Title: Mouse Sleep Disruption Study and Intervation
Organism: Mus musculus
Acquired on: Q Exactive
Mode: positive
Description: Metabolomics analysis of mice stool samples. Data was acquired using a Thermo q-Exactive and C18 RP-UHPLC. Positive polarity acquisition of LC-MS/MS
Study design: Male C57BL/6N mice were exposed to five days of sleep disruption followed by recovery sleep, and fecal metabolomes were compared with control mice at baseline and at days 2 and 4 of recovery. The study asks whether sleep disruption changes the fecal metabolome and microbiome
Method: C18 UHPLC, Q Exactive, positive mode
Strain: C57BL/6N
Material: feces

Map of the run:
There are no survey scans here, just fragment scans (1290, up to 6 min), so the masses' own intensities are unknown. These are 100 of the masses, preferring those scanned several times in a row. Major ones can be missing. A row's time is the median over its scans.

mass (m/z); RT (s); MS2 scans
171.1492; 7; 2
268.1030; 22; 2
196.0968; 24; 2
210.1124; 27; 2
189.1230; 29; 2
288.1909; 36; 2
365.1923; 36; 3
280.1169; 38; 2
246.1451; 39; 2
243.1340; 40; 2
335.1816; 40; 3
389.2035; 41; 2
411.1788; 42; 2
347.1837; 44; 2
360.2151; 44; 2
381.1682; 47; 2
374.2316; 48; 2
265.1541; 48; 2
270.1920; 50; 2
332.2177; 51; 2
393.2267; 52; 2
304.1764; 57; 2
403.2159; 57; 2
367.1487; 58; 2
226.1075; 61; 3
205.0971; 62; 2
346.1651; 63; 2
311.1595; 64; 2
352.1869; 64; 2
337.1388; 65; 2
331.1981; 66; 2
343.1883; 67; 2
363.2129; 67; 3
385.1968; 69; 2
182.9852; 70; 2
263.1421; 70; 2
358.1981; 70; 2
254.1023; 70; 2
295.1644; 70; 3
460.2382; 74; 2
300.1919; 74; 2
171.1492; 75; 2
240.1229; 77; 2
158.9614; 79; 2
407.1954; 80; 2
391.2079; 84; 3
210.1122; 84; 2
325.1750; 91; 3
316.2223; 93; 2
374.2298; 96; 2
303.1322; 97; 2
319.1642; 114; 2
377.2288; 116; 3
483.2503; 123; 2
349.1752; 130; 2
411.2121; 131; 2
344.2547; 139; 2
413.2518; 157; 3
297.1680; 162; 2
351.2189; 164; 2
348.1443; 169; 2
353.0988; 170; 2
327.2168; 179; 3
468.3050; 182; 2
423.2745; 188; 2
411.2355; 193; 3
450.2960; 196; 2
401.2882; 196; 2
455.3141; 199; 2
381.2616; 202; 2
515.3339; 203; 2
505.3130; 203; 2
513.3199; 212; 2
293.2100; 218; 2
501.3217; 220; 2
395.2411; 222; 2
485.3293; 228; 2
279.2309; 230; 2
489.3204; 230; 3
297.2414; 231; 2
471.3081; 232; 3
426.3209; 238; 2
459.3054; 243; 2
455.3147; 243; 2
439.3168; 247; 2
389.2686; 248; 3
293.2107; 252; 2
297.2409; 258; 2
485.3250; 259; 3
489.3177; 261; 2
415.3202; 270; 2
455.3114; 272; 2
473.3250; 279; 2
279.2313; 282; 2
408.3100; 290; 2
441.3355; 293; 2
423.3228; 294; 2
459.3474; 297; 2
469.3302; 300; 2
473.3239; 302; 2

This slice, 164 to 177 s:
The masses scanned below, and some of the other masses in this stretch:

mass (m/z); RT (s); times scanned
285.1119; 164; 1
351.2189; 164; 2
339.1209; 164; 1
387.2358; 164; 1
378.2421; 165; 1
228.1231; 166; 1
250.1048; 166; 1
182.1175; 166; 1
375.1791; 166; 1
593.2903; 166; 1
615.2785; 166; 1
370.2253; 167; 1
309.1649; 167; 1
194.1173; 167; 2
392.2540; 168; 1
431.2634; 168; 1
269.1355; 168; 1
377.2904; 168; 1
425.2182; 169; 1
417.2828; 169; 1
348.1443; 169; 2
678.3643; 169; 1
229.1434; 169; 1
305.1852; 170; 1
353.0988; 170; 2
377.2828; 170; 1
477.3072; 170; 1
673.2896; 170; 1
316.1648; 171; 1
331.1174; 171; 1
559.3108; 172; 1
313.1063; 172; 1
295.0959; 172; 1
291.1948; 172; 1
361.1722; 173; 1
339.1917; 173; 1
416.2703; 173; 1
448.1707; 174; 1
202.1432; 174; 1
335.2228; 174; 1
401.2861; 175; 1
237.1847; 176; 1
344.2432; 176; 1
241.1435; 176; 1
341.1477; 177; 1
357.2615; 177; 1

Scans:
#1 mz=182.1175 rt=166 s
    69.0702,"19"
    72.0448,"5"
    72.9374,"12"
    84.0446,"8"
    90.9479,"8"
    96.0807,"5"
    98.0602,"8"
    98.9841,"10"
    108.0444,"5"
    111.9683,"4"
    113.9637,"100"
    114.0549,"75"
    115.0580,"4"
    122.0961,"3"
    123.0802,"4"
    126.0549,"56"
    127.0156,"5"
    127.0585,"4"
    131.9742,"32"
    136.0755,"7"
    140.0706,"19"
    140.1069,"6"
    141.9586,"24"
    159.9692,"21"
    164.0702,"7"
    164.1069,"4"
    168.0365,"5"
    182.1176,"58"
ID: Ion C10H16NO2+, likely [M+H]+ of C10H15NO2; structure open.

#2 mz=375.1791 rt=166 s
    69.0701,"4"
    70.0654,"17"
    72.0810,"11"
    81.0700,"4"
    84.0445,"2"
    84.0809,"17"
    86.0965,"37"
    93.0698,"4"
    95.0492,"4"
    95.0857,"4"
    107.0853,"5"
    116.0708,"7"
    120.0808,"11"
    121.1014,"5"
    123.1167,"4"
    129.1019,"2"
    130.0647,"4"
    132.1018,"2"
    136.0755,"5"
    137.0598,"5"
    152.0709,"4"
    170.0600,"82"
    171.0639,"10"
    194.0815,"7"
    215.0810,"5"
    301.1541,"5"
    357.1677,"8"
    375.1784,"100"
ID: Fragments with one fitting formula: 130.0647 C9H8N+, 123.1167 C9H15+, 121.1014 C9H13+, 116.0708 C5H10NO2+, 107.0853 C8H11+, 95.0857 C7H11+, 86.0965 C5H12N+, 84.0809 C5H10N+, 81.0700 C6H9+, 72.0810 C4H10N+, 70.0654 C4H8N+, 69.0701 C5H9+. Possible markers: 86.0965 (leucine or isoleucine immonium), 84.0809 (lysine or pipecolate immonium), 70.0654 (proline immonium). No confident formula. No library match.

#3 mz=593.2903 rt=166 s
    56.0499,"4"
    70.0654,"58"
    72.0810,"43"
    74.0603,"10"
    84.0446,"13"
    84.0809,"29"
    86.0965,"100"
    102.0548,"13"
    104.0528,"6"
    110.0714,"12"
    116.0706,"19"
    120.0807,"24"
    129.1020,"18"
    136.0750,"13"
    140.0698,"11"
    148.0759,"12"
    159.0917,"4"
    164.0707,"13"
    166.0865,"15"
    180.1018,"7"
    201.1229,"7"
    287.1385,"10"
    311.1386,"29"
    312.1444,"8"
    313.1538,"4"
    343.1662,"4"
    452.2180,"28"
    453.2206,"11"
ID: Fragments with one fitting formula: 116.0706 C5H10NO2+, 102.0548 C4H8NO2+, 86.0965 C5H12N+, 84.0809 C5H10N+, 84.0446 C4H6NO+, 74.0603 C3H8NO+, 72.0810 C4H10N+, 70.0654 C4H8N+. Possible markers: 86.0965 (leucine or isoleucine immonium), 84.0809 (lysine or pipecolate immonium), 70.0654 (proline immonium). No confident formula. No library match.

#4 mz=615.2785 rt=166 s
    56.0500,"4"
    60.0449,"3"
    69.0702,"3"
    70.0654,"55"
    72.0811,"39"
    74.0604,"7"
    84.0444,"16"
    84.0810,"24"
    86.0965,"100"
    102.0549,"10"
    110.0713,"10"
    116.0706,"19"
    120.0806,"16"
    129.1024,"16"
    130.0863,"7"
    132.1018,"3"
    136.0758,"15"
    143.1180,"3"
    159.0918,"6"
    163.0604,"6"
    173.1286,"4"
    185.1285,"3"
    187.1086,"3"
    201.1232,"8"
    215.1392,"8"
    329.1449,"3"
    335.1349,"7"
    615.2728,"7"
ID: Fragments with one fitting formula: 116.0706 C5H10NO2+, 102.0549 C4H8NO2+, 86.0965 C5H12N+, 84.0810 C5H10N+, 84.0444 C4H6NO+, 74.0604 C3H8NO+, 72.0811 C4H10N+, 70.0654 C4H8N+. Possible markers: 86.0965 (leucine or isoleucine immonium), 84.0810 (lysine or pipecolate immonium), 84.0444 (glutamate or glutamine fragment). No confident formula. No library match.

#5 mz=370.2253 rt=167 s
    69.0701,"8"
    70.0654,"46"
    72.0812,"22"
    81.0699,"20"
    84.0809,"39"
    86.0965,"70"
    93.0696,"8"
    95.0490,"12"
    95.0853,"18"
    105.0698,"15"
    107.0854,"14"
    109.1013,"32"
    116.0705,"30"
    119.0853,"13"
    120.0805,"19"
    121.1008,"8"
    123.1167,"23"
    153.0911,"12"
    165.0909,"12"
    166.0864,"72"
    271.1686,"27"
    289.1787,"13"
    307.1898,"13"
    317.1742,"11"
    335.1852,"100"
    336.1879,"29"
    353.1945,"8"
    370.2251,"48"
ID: Fragments with one fitting formula: 123.1167 C9H15+, 121.1008 C9H13+, 119.0853 C9H11+, 116.0705 C5H10NO2+, 109.1013 C8H13+, 107.0854 C8H11+, 105.0698 C8H9+, 95.0853 C7H11+, 93.0696 C7H9+, 86.0965 C5H12N+, 84.0809 C5H10N+, 81.0699 C6H9+, 72.0812 C4H10N+, 70.0654 C4H8N+, 69.0701 C5H9+. Possible markers: 86.0965 (leucine or isoleucine immonium), 84.0809 (lysine or pipecolate immonium), 70.0654 (proline immonium). No confident formula. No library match.

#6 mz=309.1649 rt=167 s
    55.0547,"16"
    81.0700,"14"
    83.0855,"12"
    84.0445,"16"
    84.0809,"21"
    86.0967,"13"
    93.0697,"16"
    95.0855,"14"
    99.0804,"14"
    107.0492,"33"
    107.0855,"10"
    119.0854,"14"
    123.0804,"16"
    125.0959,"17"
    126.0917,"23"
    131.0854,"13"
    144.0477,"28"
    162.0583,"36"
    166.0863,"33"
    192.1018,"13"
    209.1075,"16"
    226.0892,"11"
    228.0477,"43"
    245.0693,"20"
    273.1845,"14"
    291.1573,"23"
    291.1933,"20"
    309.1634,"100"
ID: Fragments with one fitting formula: 131.0854 C10H11+, 119.0854 C9H11+, 107.0855 C8H11+, 95.0855 C7H11+, 93.0697 C7H9+, 86.0967 C5H12N+, 84.0809 C5H10N+, 84.0445 C4H6NO+, 83.0855 C6H11+, 81.0700 C6H9+, 55.0547 C4H7+. Possible markers: 86.0967 (leucine or isoleucine immonium), 84.0809 (lysine or pipecolate immonium), 84.0445 (glutamate or glutamine fragment). No confident formula. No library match.

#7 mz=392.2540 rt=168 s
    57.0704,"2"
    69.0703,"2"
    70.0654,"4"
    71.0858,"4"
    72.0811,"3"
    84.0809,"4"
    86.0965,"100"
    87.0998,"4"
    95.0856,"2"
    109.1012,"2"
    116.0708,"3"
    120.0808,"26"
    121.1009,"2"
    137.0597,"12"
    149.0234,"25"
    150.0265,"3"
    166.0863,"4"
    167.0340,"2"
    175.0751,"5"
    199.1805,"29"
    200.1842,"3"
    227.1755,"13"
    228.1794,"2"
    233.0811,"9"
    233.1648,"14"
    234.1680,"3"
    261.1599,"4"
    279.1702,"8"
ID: Tentatively Leu-Ile-Phe, CCC(C)C(NC(=O)C(N)CC(C)C)C(=O)NC(Cc1ccccc1)C(=O)O or a related isomer (C21H33N3O4, [M+H]+). Likely class: Polypeptides.
Peaks: 70.0654 C4H8N+; 84.0809 C5H10N+; 86.0965 C5H12N+; 137.0597 C8H9O2+; 149.0234 C8H5O3+; 166.0863 C9H12NO2+; 175.0751 C11H11O2+; 199.1805 C11H23N2O+; 227.1755 C12H23N2O2+; 233.0811 C13H13O4+; 233.1648 C14H21N2O+; 261.1599 C15H21N2O2+; 279.1702 C15H23N2O3+

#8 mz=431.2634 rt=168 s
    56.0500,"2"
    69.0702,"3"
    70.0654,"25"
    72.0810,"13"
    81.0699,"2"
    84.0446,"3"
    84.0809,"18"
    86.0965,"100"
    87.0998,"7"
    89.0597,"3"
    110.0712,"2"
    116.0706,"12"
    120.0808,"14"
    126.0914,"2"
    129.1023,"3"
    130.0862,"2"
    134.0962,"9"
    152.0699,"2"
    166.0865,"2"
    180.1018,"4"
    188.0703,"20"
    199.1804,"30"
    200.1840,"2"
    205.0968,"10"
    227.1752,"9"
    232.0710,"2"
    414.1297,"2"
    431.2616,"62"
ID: Ion C23H35N4O4+, likely [M+H]+ of C23H34N4O4; structure open. Likely class: Polypeptides.
Peaks: 70.0654 C4H8N+; 72.0810 C4H10N+; 84.0809 C5H10N+; 86.0965 C5H12N+; 116.0706 C5H10NO2+; 134.0962 C9H12N+; 188.0703 C11H10NO2+; 199.1804 C11H23N2O+; 205.0968 C11H13N2O2+; 227.1752 C12H23N2O2+; 431.2616 precursor
Chance of each structure for C23H34N4O4 [M+H]+: CC(C)CC(N)C(=O)NC(CC(C)C)C(=O)NC(Cc1c[nH]c2ccccc12)C(=O)O 17%; CCC(C)C(N)C(=O)NC(CC(C)C)C(=O)NC(Cc1c[nH]c2ccccc12)C(=O)O 12%; CCC(C)C(NC(=O)C(N)CC(C)C)C(=O)NC(Cc1c[nH]c2ccccc12)C(=O)O 10%; CCC(C)C(N)C(=O)NC(C(=O)NC(Cc1c[nH]c2ccccc12)C(=O)O)C(C)CC 8%; something else 53%

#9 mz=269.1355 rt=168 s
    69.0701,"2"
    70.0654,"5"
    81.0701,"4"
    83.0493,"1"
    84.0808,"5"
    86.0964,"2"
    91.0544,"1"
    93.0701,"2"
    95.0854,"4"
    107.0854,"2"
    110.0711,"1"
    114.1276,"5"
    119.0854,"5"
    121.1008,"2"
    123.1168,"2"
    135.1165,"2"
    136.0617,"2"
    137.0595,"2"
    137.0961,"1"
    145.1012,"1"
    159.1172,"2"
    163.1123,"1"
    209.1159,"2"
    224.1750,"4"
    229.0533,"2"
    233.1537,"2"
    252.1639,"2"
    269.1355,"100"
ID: Mass differences fit C2H4O2 to 209.1159. Fragments with one fitting formula: 159.1172 C12H15+, 145.1012 C11H13+, 123.1168 C9H15+, 119.0854 C9H11+, 114.1276 C7H16N+, 107.0854 C8H11+, 95.0854 C7H11+, 93.0701 C7H9+, 91.0544 C7H7+, 86.0964 C5H12N+, 84.0808 C5H10N+, 81.0701 C6H9+, 70.0654 C4H8N+, 69.0701 C5H9+. Possible markers: 91.0544 (benzyl or tropylium), 86.0964 (leucine or isoleucine immonium), 84.0808 (lysine or pipecolate immonium). No confident formula. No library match.

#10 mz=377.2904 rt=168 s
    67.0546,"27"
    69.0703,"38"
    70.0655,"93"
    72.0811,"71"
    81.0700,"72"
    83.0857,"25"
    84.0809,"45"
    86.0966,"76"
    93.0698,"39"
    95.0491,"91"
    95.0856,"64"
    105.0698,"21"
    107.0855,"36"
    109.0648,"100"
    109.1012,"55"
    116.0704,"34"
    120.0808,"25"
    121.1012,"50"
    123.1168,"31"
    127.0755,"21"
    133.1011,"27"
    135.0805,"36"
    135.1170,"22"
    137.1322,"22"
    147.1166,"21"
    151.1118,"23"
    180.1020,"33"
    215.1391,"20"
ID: Fragments with one fitting formula: 147.1166 C11H15+, 137.1322 C10H17+, 135.1170 C10H15+, 133.1011 C10H13+, 123.1168 C9H15+, 121.1012 C9H13+, 116.0704 C5H10NO2+, 109.1012 C8H13+, 107.0855 C8H11+, 105.0698 C8H9+, 95.0856 C7H11+, 93.0698 C7H9+, 86.0966 C5H12N+, 84.0809 C5H10N+, 83.0857 C6H11+, 81.0700 C6H9+, 72.0811 C4H10N+, 70.0655 C4H8N+, 69.0703 C5H9+, 67.0546 C5H7+. Possible markers: 86.0966 (leucine or isoleucine immonium), 84.0809 (lysine or pipecolate immonium), 70.0655 (proline immonium). Candidate ion formulas, none certain: C21H37N4O2+ 0.18. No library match.

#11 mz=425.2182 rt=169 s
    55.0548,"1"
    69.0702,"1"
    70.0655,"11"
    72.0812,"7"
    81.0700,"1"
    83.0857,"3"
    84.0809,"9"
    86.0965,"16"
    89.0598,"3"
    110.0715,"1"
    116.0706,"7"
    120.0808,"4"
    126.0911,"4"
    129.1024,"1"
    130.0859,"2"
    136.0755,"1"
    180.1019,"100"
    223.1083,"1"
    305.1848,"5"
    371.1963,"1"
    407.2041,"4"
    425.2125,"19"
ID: Candidate ion formulas, none certain: C23H29N4O4+ 0.56. Top candidate: [M+H]+ of C23H28N4O4. Assuming C23H29N4O4+: peaks explained: 305.1848 C17H25N2O3+, 180.1019 C10H14NO2+, 116.0706 C5H10NO2+, 86.0965 C5H12N+, 84.0809 C5H10N+, 72.0812 C4H10N+, 70.0655 C4H8N+. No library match.

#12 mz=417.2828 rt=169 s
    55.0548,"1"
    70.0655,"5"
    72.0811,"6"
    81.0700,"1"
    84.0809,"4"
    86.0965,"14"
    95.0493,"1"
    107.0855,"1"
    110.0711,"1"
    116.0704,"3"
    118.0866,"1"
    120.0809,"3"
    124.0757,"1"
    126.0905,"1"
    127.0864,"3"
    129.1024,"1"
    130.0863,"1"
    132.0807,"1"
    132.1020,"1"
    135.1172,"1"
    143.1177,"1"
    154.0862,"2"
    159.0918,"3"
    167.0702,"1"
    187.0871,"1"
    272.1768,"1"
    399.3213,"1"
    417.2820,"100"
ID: Fragments with one fitting formula: 118.0866 C5H12NO2+, 116.0704 C5H10NO2+, 86.0965 C5H12N+, 84.0809 C5H10N+, 72.0811 C4H10N+, 70.0655 C4H8N+, 55.0548 C4H7+. Possible markers: 86.0965 (leucine or isoleucine immonium), 84.0809 (lysine or pipecolate immonium), 70.0655 (proline immonium). No confident formula. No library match.

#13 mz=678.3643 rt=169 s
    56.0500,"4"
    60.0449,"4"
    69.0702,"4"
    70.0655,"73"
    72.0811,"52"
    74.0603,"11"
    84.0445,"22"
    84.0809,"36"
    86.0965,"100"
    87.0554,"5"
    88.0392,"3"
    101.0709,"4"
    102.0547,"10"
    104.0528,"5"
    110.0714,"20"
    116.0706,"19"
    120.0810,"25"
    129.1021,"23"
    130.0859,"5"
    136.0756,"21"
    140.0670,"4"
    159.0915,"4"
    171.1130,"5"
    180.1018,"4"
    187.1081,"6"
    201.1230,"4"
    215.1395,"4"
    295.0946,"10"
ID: Fragments with one fitting formula: 116.0706 C5H10NO2+, 102.0547 C4H8NO2+, 86.0965 C5H12N+, 84.0809 C5H10N+, 84.0445 C4H6NO+, 74.0603 C3H8NO+, 72.0811 C4H10N+, 70.0655 C4H8N+. Possible markers: 86.0965 (leucine or isoleucine immonium), 84.0809 (lysine or pipecolate immonium), 84.0445 (glutamate or glutamine fragment). No confident formula. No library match.

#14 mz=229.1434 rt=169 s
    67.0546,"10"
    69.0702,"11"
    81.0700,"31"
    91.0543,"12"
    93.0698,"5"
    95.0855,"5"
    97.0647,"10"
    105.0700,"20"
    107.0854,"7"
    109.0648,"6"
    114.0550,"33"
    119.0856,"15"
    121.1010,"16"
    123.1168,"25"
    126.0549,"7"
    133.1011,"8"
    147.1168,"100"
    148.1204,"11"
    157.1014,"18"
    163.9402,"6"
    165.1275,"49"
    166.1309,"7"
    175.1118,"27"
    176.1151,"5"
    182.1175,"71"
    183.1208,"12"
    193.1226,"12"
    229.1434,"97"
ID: A weak lead: FA 12:2;O2, C12H20O4, [M+H]+.
Peaks: 67.0546 C5H7+; 69.0702 C5H9+; 81.0700 C6H9+; 91.0543 C7H7+; 93.0698 C7H9+; 95.0855 C7H11+; 97.0647 C6H9O+; 105.0700 C8H9+; 107.0854 C8H11+; 109.0648 C7H9O+; 119.0856 C9H11+; 121.1010 C9H13+; 123.1168 C9H15+; 133.1011 C10H13+; 147.1168 C11H15+; 157.1014 C12H13+; 165.1275 C11H17O+; 175.1118 C12H15O+; 193.1226 C12H17O2+; 229.1434 precursor

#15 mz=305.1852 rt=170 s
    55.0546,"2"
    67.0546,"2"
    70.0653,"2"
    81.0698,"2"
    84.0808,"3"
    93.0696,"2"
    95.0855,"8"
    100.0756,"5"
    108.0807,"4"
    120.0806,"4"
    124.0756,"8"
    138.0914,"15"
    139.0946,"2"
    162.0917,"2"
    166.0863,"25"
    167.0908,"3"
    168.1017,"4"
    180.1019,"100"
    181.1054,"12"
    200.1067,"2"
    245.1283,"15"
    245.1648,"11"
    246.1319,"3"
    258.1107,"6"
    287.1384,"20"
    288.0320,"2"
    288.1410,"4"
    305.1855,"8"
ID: Ion formula C17H25N2O3+; adduct and structure open.
Peaks: 95.0855 C7H11+; 100.0756 C5H10NO+; 124.0756 C7H10NO+; 138.0914 C8H12NO+; 166.0863 C9H12NO2+; 168.1017 C9H14NO2+; 180.1019 C10H14NO2+; 245.1283 C14H17N2O2+; 245.1648 C15H21N2O+; 305.1855 precursor

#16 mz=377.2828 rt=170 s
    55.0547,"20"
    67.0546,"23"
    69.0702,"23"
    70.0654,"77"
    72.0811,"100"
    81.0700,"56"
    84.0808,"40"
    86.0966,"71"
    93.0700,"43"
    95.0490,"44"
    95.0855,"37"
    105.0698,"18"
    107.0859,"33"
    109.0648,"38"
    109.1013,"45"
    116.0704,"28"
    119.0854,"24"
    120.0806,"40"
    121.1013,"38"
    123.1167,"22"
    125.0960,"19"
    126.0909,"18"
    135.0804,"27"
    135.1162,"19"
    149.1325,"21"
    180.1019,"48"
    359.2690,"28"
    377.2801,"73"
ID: Ion formula probably C22H37N2O3+.
Peaks: 55.0547 C4H7+; 67.0546 C5H7+; 69.0702 C5H9+; 70.0654 C4H8N+; 72.0811 C4H10N+; 81.0700 C6H9+; 84.0808 C5H10N+; 86.0966 C5H12N+; 93.0700 C7H9+; 95.0490 C6H7O+; 95.0855 C7H11+; 105.0698 C8H9+; 107.0859 C8H11+; 109.0648 C7H9O+; 109.1013 C8H13+; 116.0704 C5H10NO2+; 119.0854 C9H11+; 121.1013 C9H13+; 123.1167 C9H15+; 125.0960 C8H13O+; 126.0909 C7H12NO+; 135.0804 C9H11O+; 135.1162 C10H15+; 149.1325 C11H17+; 180.1019 C10H14NO2+; 359.2690 C22H35N2O2+; 377.2801 precursor

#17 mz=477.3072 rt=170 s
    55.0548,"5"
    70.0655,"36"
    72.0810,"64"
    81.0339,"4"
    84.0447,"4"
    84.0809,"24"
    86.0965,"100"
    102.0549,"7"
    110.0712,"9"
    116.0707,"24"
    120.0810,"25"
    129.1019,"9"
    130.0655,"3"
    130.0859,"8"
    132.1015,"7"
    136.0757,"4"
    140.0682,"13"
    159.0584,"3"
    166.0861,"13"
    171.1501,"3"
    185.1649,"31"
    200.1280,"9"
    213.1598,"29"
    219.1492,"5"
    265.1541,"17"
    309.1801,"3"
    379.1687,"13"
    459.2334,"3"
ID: Ion C25H41N4O5+, likely [M+H]+ of C25H40N4O5; structure open. Likely class: Polypeptides.
Peaks: 55.0548 C4H7+; 70.0655 C4H8N+; 72.0810 C4H10N+; 84.0809 C5H10N+; 86.0965 C5H12N+; 102.0549 C4H8NO2+; 110.0712 C5H8N3+; 116.0707 C5H10NO2+; 130.0859 C6H12NO2+; 132.1015 C6H14NO2+; 140.0682 C5H8N4O+•; 166.0861 C9H12NO2+; 185.1649 C10H21N2O+; 200.1280 C10H18NO3+; 213.1598 C11H21N2O2+; 219.1492 C13H19N2O+; 265.1541 C14H21N2O3+

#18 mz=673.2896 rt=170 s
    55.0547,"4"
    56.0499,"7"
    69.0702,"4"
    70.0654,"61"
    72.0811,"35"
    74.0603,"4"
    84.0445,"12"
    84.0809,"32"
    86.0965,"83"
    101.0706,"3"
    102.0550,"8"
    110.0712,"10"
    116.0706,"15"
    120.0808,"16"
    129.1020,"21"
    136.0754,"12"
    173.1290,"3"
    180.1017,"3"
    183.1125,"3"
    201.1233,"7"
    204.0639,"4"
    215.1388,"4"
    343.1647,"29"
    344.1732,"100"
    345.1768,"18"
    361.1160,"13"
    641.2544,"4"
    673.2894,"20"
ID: Fragments with one fitting formula: 116.0706 C5H10NO2+, 102.0550 C4H8NO2+, 86.0965 C5H12N+, 84.0809 C5H10N+, 84.0445 C4H6NO+, 72.0811 C4H10N+, 70.0654 C4H8N+, 56.0499 C3H6N+. Possible markers: 86.0965 (leucine or isoleucine immonium), 84.0809 (lysine or pipecolate immonium), 70.0654 (proline immonium). No confident formula. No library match.

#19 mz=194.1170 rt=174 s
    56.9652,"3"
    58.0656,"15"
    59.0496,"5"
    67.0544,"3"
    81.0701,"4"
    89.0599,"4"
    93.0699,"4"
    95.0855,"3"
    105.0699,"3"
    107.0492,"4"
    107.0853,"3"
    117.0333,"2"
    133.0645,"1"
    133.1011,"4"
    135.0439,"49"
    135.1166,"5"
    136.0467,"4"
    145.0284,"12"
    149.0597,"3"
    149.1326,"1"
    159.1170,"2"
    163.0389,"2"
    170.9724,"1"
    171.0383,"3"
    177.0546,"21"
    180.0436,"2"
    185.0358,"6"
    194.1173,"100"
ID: Ion formula probably C11H16NO2+.
Peaks: 58.0656 C3H8N+; 59.0496 C3H7O+; 67.0544 C5H7+; 81.0701 C6H9+; 93.0699 C7H9+; 95.0855 C7H11+; 105.0699 C8H9+; 107.0492 C7H7O+; 107.0853 C8H11+; 117.0333 C8H5O+; 133.1011 C10H13+; 135.0439 C8H7O2+; 135.1166 C10H15+; 149.0597 C9H9O2+; 194.1173 precursor
Chance of each structure for C11H16NO2 [M]+: (4-carboxyphenyl)methyl-trimethylazanium, C[N+](C)(C)Cc1ccc(C(=O)O)cc1 16%; something else 84%

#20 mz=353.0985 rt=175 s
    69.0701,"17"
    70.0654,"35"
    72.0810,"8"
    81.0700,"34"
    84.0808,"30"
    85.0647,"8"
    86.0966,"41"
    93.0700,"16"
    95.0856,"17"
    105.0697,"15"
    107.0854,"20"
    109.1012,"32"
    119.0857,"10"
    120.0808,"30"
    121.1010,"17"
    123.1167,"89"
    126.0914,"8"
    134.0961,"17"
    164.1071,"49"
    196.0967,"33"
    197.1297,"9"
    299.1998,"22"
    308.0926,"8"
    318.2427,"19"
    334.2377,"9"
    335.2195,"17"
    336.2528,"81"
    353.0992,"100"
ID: Fragments with one fitting formula: 134.0961 C9H12N+, 123.1167 C9H15+, 121.1010 C9H13+, 119.0857 C9H11+, 109.1012 C8H13+, 107.0854 C8H11+, 105.0697 C8H9+, 95.0856 C7H11+, 93.0700 C7H9+, 86.0966 C5H12N+, 84.0808 C5H10N+, 81.0700 C6H9+, 72.0810 C4H10N+, 70.0654 C4H8N+, 69.0701 C5H9+. Possible markers: 86.0966 (leucine or isoleucine immonium), 84.0808 (lysine or pipecolate immonium), 70.0654 (proline immonium). No confident formula. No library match.

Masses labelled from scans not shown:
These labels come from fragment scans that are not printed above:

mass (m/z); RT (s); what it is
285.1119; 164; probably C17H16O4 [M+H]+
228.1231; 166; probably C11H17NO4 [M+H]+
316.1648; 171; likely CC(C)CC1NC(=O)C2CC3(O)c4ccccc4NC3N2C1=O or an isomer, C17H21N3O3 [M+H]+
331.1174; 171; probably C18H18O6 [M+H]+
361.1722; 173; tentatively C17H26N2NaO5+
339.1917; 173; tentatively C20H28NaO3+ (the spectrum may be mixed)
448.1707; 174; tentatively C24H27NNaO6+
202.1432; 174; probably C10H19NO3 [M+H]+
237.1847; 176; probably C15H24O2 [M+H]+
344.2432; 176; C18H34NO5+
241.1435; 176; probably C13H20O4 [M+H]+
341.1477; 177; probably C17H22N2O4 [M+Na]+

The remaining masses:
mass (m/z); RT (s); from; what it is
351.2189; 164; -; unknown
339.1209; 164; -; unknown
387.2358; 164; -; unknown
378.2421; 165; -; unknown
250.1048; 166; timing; probably [M+Na]+ of the molecule that gives 228.1231 (C11H17NO4)
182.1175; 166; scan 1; probably C10H15NO2 [M+H]+
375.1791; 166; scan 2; unknown
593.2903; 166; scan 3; unknown
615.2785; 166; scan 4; unknown
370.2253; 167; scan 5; unknown
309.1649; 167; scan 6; unknown
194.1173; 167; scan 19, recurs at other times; tentatively C11H16NO2+ (perhaps background, or a peak's tail)
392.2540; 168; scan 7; tentatively Leu-Ile-Phe or an isomer, C21H33N3O4 [M+H]+
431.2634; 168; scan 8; probably C23H34N4O4 [M+H]+
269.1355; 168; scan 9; unknown
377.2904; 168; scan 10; unknown
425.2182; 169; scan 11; unknown
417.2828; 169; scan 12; unknown
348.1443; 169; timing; probably [M+NH4]+ of the molecule that gives 331.1174 (C18H18O6)
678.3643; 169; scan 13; unknown
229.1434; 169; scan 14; tentatively FA 12:2;O2, C12H20O4 [M+H]+
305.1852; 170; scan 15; C17H25N2O3+
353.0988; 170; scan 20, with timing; probably [M+Na]+ of the molecule that gives 331.1174 (C18H18O6)
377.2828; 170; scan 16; tentatively C22H37N2O3+
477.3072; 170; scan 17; probably C25H40N4O5 [M+H]+
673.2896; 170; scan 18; unknown
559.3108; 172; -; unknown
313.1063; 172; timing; probably [M+H-H2O]+ of the molecule that gives 331.1174 (C18H18O6)
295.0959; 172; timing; probably [M+H-2H2O]+ of the molecule that gives 331.1174 (C18H18O6)
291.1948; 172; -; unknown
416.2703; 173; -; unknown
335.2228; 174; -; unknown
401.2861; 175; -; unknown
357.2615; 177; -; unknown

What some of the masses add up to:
- At 166 s, 2 masses probably come from one molecule, C11H17NO4: 228.1231 [M+H]+ and 250.1048 [M+Na]+.
- At 171 s, 5 masses probably come from one molecule, C18H18O6: 331.1174 [M+H]+, 353.0988 [M+Na]+, 348.1443 [M+NH4]+, 313.1063 [M+H-H2O]+ and 295.0959 [M+H-2H2O]+.